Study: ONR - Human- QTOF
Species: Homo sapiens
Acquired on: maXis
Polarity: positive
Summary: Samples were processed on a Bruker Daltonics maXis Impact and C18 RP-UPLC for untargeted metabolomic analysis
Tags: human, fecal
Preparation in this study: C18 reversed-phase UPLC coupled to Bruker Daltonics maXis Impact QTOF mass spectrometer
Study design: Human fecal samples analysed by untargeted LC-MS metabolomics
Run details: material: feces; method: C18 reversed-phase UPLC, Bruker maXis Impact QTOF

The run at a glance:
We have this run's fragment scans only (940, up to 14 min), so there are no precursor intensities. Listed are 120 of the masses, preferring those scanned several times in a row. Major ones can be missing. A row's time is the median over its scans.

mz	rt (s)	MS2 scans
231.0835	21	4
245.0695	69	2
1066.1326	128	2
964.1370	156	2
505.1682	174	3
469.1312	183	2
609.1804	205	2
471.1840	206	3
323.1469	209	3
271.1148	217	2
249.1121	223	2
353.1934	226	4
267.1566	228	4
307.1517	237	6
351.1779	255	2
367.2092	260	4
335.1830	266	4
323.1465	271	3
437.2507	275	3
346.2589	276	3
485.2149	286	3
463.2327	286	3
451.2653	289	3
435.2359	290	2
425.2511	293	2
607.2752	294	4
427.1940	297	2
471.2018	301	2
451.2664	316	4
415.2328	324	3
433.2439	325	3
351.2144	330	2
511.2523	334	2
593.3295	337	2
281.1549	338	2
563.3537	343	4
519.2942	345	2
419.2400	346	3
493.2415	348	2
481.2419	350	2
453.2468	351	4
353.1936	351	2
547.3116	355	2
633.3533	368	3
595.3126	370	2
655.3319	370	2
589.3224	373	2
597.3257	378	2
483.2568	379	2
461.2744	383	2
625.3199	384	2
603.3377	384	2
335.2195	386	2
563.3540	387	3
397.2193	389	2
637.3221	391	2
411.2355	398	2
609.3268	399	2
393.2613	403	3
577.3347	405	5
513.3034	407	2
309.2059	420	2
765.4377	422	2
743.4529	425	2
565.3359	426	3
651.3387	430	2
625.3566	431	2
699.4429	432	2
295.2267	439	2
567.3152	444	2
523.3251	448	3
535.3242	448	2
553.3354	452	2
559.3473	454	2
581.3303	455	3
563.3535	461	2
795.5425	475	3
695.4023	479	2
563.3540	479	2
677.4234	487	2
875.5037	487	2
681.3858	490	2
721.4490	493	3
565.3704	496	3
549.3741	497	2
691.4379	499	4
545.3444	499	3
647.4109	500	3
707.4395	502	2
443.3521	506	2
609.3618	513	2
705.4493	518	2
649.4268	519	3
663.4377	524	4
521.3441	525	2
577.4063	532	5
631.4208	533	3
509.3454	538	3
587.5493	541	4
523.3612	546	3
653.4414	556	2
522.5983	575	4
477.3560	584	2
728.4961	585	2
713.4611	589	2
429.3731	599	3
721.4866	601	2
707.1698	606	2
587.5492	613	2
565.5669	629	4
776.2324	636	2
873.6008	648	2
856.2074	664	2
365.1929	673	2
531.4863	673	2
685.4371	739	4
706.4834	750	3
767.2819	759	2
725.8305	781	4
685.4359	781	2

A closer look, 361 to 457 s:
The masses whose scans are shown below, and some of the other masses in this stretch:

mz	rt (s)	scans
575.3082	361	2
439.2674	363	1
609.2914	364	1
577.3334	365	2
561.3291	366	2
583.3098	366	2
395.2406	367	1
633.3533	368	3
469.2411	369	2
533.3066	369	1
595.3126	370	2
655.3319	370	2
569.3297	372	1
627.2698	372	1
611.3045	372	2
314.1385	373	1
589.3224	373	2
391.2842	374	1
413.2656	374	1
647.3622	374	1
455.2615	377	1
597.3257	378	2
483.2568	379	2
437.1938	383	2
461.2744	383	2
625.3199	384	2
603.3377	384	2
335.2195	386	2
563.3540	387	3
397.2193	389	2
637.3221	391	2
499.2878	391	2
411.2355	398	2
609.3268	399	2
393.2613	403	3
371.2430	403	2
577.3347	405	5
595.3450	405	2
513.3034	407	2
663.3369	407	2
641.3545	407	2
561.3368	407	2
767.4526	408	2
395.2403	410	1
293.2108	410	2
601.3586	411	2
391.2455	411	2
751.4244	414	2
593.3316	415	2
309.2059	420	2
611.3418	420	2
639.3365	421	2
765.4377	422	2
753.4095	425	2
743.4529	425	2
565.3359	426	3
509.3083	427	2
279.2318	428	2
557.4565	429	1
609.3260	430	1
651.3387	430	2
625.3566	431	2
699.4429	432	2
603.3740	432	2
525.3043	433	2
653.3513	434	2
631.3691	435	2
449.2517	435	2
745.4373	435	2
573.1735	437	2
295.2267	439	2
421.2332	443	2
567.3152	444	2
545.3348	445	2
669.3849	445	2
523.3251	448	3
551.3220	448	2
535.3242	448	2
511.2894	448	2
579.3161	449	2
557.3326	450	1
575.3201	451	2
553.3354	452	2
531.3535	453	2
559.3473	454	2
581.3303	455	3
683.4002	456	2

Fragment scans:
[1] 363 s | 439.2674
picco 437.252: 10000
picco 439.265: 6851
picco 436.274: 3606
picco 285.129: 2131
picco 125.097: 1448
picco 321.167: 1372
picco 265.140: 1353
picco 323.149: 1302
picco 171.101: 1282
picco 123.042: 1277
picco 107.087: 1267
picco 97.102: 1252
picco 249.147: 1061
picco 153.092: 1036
Low-mass fragments fit 171.101 C9H15O3+. Formula: undetermined. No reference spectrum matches.

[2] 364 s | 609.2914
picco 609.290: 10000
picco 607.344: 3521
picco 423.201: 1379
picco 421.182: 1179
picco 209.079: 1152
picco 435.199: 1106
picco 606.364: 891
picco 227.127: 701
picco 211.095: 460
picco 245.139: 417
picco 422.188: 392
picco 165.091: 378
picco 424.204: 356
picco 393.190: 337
Low-mass fragments fit 165.091 C10H13O2+. Formula: undetermined. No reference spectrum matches.

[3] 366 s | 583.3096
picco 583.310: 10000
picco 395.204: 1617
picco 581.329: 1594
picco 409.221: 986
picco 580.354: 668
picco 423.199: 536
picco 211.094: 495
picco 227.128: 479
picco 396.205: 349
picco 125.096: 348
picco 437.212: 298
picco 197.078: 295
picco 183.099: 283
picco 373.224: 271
Tentative composition C28H48NaO11+.
Assigned peaks: m/z 583.310 precursor; m/z 423.199 C20H32NaO8+; m/z 409.221 C22H33O7+; m/z 395.204 C19H32NaO7+; m/z 227.128 C12H19O4+; m/z 211.094 C9H16NaO4+; m/z 197.078 C8H14NaO4+; m/z 183.099 C8H16NaO3+; m/z 125.096 C8H13O+

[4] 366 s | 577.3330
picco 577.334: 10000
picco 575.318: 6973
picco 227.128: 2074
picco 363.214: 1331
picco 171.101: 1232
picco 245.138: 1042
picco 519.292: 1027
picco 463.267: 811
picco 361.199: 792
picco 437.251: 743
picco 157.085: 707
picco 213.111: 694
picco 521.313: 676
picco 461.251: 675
Low-mass fragments fit 171.101 C9H15O3+. Formula: undetermined. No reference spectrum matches.

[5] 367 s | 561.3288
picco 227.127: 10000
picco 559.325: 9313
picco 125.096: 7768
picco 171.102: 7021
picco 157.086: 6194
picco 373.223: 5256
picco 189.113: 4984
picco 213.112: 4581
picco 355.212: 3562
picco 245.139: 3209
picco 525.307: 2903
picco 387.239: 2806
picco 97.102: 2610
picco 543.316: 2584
Tentative composition C28H49O11+.
Assigned peaks: m/z 543.316 C28H47O10+; m/z 355.212 C19H31O6+; m/z 227.127 C12H19O4+; m/z 213.112 C11H17O4+; m/z 189.113 C9H17O4+; m/z 171.102 C9H15O3+; m/z 157.086 C8H13O3+; m/z 125.096 C8H13O+

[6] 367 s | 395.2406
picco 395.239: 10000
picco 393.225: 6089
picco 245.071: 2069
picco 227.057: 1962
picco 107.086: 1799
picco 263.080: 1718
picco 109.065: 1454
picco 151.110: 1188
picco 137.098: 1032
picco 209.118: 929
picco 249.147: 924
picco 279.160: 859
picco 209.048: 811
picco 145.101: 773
Tentative composition C20H36NaO6+.

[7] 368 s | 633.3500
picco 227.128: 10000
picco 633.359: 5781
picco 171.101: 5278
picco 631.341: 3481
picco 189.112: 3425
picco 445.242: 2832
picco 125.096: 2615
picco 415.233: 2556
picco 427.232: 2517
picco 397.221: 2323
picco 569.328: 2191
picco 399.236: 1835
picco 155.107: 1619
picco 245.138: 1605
Low-mass fragments fit 171.101 C9H15O3+, 155.107 C9H15O2+. Formula: undetermined. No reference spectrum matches.

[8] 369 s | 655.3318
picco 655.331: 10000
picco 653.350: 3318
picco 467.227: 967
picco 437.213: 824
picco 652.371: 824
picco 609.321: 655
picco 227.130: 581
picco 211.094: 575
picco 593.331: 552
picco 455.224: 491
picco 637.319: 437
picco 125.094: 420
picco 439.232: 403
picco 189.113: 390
Tentative composition C31H52NaO13+.

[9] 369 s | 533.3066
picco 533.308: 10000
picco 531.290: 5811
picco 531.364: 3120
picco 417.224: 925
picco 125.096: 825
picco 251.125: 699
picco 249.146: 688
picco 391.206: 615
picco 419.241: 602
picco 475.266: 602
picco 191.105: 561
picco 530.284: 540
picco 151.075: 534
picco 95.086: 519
Low-mass fragments fit 125.096 C8H13O+. Formula: undetermined. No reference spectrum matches.

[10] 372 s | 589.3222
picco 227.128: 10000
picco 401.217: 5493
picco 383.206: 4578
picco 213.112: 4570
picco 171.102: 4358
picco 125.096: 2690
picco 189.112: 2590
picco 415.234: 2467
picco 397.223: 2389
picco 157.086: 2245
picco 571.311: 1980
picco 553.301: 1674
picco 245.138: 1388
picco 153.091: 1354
Tentative composition C29H49O12+.
Assigned peaks: m/z 571.311 C29H47O11+; m/z 553.301 C29H45O10+; m/z 401.217 C20H33O8+; m/z 397.223 C21H33O7+; m/z 383.206 C20H31O7+; m/z 245.138 C12H21O5+; m/z 227.128 C12H19O4+; m/z 213.112 C11H17O4+; m/z 189.112 C9H17O4+; m/z 171.102 C9H15O3+; m/z 157.086 C8H13O3+; m/z 153.091 C9H13O2+; m/z 125.096 C8H13O+

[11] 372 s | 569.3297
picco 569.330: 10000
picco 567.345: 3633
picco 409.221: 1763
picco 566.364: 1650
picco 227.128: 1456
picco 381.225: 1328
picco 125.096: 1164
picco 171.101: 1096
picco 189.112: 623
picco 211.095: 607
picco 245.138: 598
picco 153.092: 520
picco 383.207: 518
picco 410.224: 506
C28H50NaO10+; most likely C28H50O10 as [M+Na]+. No structure assigned.

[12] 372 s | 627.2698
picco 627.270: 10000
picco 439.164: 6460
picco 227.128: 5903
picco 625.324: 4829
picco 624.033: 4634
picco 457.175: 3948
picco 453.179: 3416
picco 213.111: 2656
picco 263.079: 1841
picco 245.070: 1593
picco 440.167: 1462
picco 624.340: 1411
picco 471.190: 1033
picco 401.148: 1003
Formula: undetermined. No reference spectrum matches.

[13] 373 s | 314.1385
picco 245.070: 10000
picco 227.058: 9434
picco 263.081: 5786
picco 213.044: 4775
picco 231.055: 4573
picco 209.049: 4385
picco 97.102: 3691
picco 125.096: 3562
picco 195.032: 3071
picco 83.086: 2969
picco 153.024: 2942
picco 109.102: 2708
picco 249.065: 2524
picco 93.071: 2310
Low-mass fragments fit 125.096 C8H13O+. Formula: undetermined. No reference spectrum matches.

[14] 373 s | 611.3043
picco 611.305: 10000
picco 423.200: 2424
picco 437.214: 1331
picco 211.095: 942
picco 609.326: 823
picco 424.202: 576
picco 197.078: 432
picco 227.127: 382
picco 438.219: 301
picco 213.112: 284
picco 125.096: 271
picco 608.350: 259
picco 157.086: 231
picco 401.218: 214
Tentative composition C29H48NaO12+.
Assigned peaks: m/z 611.305 precursor; m/z 437.214 C21H34NaO8+; m/z 423.200 C22H31O8+; m/z 227.127 C12H19O4+; m/z 213.112 C11H17O4+; m/z 211.095 C9H16NaO4+; m/z 197.078 C8H14NaO4+; m/z 157.086 C8H13O3+; m/z 125.096 C8H13O+

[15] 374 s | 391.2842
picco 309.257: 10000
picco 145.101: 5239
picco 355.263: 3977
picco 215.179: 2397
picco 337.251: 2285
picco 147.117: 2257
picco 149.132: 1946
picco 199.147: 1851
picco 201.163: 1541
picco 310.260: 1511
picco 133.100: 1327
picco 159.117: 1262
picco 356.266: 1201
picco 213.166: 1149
12-Ketolithocholic acid, C24H38O4, [M+H]+, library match (level 2). SMILES CC(CCC(=O)O)C1CCC2C3CCC4CC(O)CCC4(C)C3CC(=O)C12C.
Assigned peaks: m/z 355.263 C24H35O2+; m/z 309.257 C23H33+; m/z 215.179 C16H23+; m/z 201.163 C15H21+; m/z 199.147 C15H19+; m/z 159.117 C12H15+; m/z 149.132 C11H17+; m/z 147.117 C11H15+; m/z 145.101 C11H13+; m/z 133.100 C10H13+

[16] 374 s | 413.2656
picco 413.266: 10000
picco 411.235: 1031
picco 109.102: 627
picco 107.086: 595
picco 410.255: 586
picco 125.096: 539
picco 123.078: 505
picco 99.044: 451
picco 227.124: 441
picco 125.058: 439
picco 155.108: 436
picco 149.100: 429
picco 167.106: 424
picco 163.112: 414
Elutes with scan 15, and together they fit one molecule, C24H38O4, as [M+H]+ there and [M+Na]+ here. That would make the ion C24H38NaO4+.
Assigned peaks: m/z 413.266 precursor; m/z 167.106 C10H15O2+; m/z 163.112 C11H15O+; m/z 125.096 C8H13O+; m/z 125.058 C5H10NaO2+; m/z 123.078 C6H12NaO+; m/z 109.102 C8H13+; m/z 107.086 C8H11+; m/z 99.044 C5H7O2+
Chance of each structure for C24H38O4 [M+Na]+: 0.22 Apocholic acid, CC(CCC(=O)O)C1CCC2=C3CCC4CC(O)CCC4(C)C3CC(O)C21C; 0.14 7alpha-hydroxy-3-oxo-5beta-cholan-24-oate, CC(CCC(=O)O)C1CCC2C3C(O)CC4CC(=O)CCC4(C)C3CCC12C; 0.10 CC(CCC(=O)O)C1CCC2C3CC(=O)C4CC(O)CCC4(C)C3CCC12C; 0.54 other

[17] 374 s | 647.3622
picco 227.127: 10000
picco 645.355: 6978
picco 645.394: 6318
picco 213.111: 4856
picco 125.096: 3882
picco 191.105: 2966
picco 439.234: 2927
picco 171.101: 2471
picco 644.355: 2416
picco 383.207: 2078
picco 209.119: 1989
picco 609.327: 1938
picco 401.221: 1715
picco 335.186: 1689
Low-mass fragments fit 171.101 C9H15O3+, 125.096 C8H13O+. Formula: undetermined. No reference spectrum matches.

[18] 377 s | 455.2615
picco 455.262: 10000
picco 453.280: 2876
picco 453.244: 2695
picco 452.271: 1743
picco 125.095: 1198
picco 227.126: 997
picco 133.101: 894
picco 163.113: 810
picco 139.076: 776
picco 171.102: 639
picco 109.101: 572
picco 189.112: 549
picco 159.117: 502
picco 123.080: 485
Low-mass fragments fit 159.117 C12H15+, 133.101 C10H13+, 123.080 C8H11O+, 109.101 C8H13+. Formula: undetermined. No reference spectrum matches.

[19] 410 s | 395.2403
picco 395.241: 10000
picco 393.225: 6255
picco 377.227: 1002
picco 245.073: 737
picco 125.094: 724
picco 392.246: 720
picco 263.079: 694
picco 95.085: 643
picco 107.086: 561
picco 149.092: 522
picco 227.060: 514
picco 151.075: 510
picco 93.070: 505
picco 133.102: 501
Low-mass fragments fit 149.092 C5H13N2O3+, 107.086 C8H11+, 95.085 C7H11+, 93.070 C7H9+. Ranked ion formulas (unconfirmed): C18H31N6O4+, score 0.22. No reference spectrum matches.

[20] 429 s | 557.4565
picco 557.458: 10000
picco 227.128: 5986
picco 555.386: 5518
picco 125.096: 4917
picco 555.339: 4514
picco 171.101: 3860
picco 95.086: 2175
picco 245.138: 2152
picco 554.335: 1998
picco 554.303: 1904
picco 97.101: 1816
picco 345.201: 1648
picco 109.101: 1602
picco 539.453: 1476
Tentative composition C36H61O4+. This scan alone may not settle the call.

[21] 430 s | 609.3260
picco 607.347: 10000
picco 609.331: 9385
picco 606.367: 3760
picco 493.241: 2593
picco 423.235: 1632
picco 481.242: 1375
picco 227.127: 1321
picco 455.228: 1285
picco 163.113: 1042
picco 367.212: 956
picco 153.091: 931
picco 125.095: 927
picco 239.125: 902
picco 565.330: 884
Formula: undetermined. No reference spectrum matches.

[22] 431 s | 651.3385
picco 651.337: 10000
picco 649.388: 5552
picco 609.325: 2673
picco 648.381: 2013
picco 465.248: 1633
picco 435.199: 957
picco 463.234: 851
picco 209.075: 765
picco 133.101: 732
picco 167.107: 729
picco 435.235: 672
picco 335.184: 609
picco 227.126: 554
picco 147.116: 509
Low-mass fragments fit 133.101 C10H13+. Formula: undetermined. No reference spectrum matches.

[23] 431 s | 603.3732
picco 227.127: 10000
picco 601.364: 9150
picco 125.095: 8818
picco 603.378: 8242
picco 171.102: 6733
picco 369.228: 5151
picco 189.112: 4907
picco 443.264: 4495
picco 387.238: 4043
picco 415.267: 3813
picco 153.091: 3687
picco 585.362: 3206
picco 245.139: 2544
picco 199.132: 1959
Neutral losses: H2O to 585.362. Low-mass fragments fit 171.102 C9H15O3+, 125.095 C8H13O+. Formula: undetermined. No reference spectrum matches.

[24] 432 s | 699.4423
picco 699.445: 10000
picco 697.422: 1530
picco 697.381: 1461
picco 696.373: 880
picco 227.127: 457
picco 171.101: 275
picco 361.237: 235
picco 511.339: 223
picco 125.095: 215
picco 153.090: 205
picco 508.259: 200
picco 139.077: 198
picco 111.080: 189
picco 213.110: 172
Low-mass fragments fit 111.080 C7H11O+. Formula: undetermined. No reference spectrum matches.

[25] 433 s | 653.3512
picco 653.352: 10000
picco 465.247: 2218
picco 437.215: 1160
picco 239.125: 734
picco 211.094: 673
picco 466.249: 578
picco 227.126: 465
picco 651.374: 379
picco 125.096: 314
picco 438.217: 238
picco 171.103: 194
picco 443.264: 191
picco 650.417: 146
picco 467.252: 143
Tentative composition C32H54NaO12+.
Assigned peaks: m/z 653.352 precursor; m/z 465.247 C25H37O8+; m/z 443.264 C23H39O8+; m/z 437.215 C21H34NaO8+; m/z 239.125 C11H20NaO4+; m/z 211.094 C9H16NaO4+; m/z 125.096 C8H13O+

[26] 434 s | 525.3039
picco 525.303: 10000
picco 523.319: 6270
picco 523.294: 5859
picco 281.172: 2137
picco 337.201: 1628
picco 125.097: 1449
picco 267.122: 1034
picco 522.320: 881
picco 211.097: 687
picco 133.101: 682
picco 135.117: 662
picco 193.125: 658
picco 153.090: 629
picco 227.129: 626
Low-mass fragments fit 135.117 C10H15+, 133.101 C10H13+. Formula: undetermined. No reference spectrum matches.

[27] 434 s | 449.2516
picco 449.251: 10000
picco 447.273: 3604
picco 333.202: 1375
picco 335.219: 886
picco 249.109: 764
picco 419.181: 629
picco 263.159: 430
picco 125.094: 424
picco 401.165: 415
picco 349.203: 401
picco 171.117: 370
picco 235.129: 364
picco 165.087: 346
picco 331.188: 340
Low-mass fragments fit 171.117 C13H15+. Formula: undetermined. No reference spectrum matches.

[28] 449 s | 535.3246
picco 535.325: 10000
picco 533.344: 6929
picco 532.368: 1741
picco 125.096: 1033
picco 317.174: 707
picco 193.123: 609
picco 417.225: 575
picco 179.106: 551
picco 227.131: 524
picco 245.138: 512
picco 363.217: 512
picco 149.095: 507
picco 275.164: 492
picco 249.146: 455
Tentative composition C28H48NaO8+. Another ion of the same compound would help confirm this.

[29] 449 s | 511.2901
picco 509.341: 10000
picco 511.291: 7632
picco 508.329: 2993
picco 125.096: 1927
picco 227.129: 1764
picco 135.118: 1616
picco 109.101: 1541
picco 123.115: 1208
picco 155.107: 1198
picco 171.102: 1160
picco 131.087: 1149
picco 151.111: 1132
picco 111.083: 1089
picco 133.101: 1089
Tentative composition C27H43O9+. This spectrum alone may not be enough to confirm it.

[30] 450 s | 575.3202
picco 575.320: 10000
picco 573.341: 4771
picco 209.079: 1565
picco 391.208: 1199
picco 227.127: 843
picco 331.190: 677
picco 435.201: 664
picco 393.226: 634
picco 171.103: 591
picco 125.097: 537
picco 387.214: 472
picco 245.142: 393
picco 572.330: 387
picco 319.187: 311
Formula: undetermined. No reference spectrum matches.

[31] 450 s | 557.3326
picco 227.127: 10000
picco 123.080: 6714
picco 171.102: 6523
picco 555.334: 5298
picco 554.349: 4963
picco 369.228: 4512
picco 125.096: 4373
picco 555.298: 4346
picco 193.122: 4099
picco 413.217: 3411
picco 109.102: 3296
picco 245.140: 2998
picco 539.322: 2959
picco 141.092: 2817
Neutral losses: H2O to 539.322. Low-mass fragments fit 171.102 C9H15O3+, 125.096 C8H13O+, 123.080 C8H11O+. Ranked ion formulas (unconfirmed): C30H45N4O6+, score 0.13. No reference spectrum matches.

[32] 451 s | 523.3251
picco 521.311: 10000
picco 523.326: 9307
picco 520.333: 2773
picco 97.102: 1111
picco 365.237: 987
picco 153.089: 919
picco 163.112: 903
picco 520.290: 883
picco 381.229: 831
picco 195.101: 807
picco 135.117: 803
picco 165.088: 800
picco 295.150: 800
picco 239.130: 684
Low-mass fragments fit 135.117 C10H15+. Formula: undetermined. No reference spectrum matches.

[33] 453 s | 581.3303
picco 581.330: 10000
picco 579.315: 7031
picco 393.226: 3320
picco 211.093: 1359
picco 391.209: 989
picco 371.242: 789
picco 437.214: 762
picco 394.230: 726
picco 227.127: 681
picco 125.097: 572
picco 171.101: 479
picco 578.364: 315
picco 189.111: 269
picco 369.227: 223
The ion is C29H50NaO10+.

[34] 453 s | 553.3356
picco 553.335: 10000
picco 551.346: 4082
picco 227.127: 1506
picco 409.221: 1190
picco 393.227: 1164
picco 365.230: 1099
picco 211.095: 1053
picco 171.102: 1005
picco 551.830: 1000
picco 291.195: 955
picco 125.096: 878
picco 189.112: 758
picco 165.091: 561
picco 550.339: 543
Tentative composition C28H50NaO9+. This scan alone may not settle the call.

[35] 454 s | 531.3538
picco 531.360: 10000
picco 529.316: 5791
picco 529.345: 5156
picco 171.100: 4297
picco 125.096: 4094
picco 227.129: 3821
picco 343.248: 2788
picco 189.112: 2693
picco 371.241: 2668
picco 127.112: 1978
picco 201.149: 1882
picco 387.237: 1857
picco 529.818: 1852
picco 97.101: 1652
Low-mass fragments fit 127.112 C8H15O+, 125.096 C8H13O+, 97.101 C7H13+. Formula: undetermined. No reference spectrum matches.

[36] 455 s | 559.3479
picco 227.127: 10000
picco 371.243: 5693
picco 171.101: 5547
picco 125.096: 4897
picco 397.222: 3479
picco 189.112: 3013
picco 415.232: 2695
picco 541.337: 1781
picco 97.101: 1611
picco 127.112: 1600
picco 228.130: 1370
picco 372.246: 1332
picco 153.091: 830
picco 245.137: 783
Tentative composition C29H51O10+.
Assigned peaks: m/z 541.337 C29H49O9+; m/z 415.232 C21H35O8+; m/z 397.222 C21H33O7+; m/z 371.243 C20H35O6+; m/z 245.137 C12H21O5+; m/z 227.127 C12H19O4+; m/z 189.112 C9H17O4+; m/z 171.101 C9H15O3+; m/z 153.091 C9H13O2+; m/z 127.112 C8H15O+; m/z 125.096 C8H13O+; m/z 97.101 C7H13+

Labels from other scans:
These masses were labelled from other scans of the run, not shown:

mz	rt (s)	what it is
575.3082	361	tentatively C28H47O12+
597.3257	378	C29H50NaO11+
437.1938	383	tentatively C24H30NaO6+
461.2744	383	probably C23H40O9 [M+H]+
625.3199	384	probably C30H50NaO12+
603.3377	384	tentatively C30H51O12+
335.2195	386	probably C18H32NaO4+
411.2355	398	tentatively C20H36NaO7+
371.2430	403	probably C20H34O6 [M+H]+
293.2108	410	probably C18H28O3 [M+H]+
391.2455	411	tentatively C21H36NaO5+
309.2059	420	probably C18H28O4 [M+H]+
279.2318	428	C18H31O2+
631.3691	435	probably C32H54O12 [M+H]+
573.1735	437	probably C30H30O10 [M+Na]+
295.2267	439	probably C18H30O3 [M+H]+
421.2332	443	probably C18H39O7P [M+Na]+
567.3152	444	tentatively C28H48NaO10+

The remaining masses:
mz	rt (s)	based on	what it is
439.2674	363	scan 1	unknown
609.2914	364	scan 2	unknown
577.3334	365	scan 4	unknown
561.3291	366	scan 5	tentatively C28H49O11+
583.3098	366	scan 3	tentatively C28H48NaO11+
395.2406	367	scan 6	tentatively C20H36NaO6+
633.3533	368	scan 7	unknown
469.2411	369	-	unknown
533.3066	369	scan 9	unknown
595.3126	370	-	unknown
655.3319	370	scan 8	tentatively C31H52NaO13+
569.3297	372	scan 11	probably C28H50O10 [M+Na]+
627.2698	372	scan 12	unknown
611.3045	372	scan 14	tentatively C29H48NaO12+
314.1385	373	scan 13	unknown
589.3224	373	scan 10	tentatively C29H49O12+
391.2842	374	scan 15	putatively 12-Ketolithocholic acid, C24H38O4 [M+H]+
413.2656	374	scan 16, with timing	probably [M+Na]+ of the molecule that gives 391.2842 (putatively 12-Ketolithocholic acid)
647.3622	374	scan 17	unknown
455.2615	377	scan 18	unknown
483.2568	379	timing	probably [M+Na]+ of the molecule that gives 461.2744 (C23H40O9)
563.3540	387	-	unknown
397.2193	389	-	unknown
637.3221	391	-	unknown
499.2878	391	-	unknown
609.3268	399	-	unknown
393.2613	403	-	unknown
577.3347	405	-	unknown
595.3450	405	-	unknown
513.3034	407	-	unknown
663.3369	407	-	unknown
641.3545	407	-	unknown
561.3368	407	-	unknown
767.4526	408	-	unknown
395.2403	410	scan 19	unknown
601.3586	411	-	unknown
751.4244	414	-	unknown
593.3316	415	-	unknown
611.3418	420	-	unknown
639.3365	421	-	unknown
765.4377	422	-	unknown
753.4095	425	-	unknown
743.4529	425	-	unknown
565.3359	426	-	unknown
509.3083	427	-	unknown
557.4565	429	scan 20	tentatively C36H61O4+
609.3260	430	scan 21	unknown
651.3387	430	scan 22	unknown
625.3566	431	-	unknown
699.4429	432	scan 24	unknown
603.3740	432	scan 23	unknown
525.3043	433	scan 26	unknown
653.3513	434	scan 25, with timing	probably [M+Na]+ of the molecule that gives 631.3691 (C32H54O12)
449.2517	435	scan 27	unknown
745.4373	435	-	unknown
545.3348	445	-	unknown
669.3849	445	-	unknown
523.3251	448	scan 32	unknown
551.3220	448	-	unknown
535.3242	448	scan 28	tentatively C28H48NaO8+
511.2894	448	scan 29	tentatively C27H43O9+
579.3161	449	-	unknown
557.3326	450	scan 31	unknown
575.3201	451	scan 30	unknown
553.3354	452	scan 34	tentatively C28H50NaO9+
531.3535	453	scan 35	unknown
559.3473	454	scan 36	tentatively C29H51O10+
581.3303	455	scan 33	probably C29H50NaO10+
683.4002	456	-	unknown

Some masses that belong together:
- At 374 s, 2 masses probably come from one molecule, putatively 12-Ketolithocholic acid (C24H38O4): 391.2842 [M+H]+ and 413.2656 [M+Na]+.
- At 383 s, 2 masses probably come from one molecule, C23H40O9: 461.2744 [M+H]+ and 483.2568 [M+Na]+.
- At 435 s, 2 masses probably come from one molecule, C32H54O12: 631.3691 [M+H]+ and 653.3513 [M+Na]+.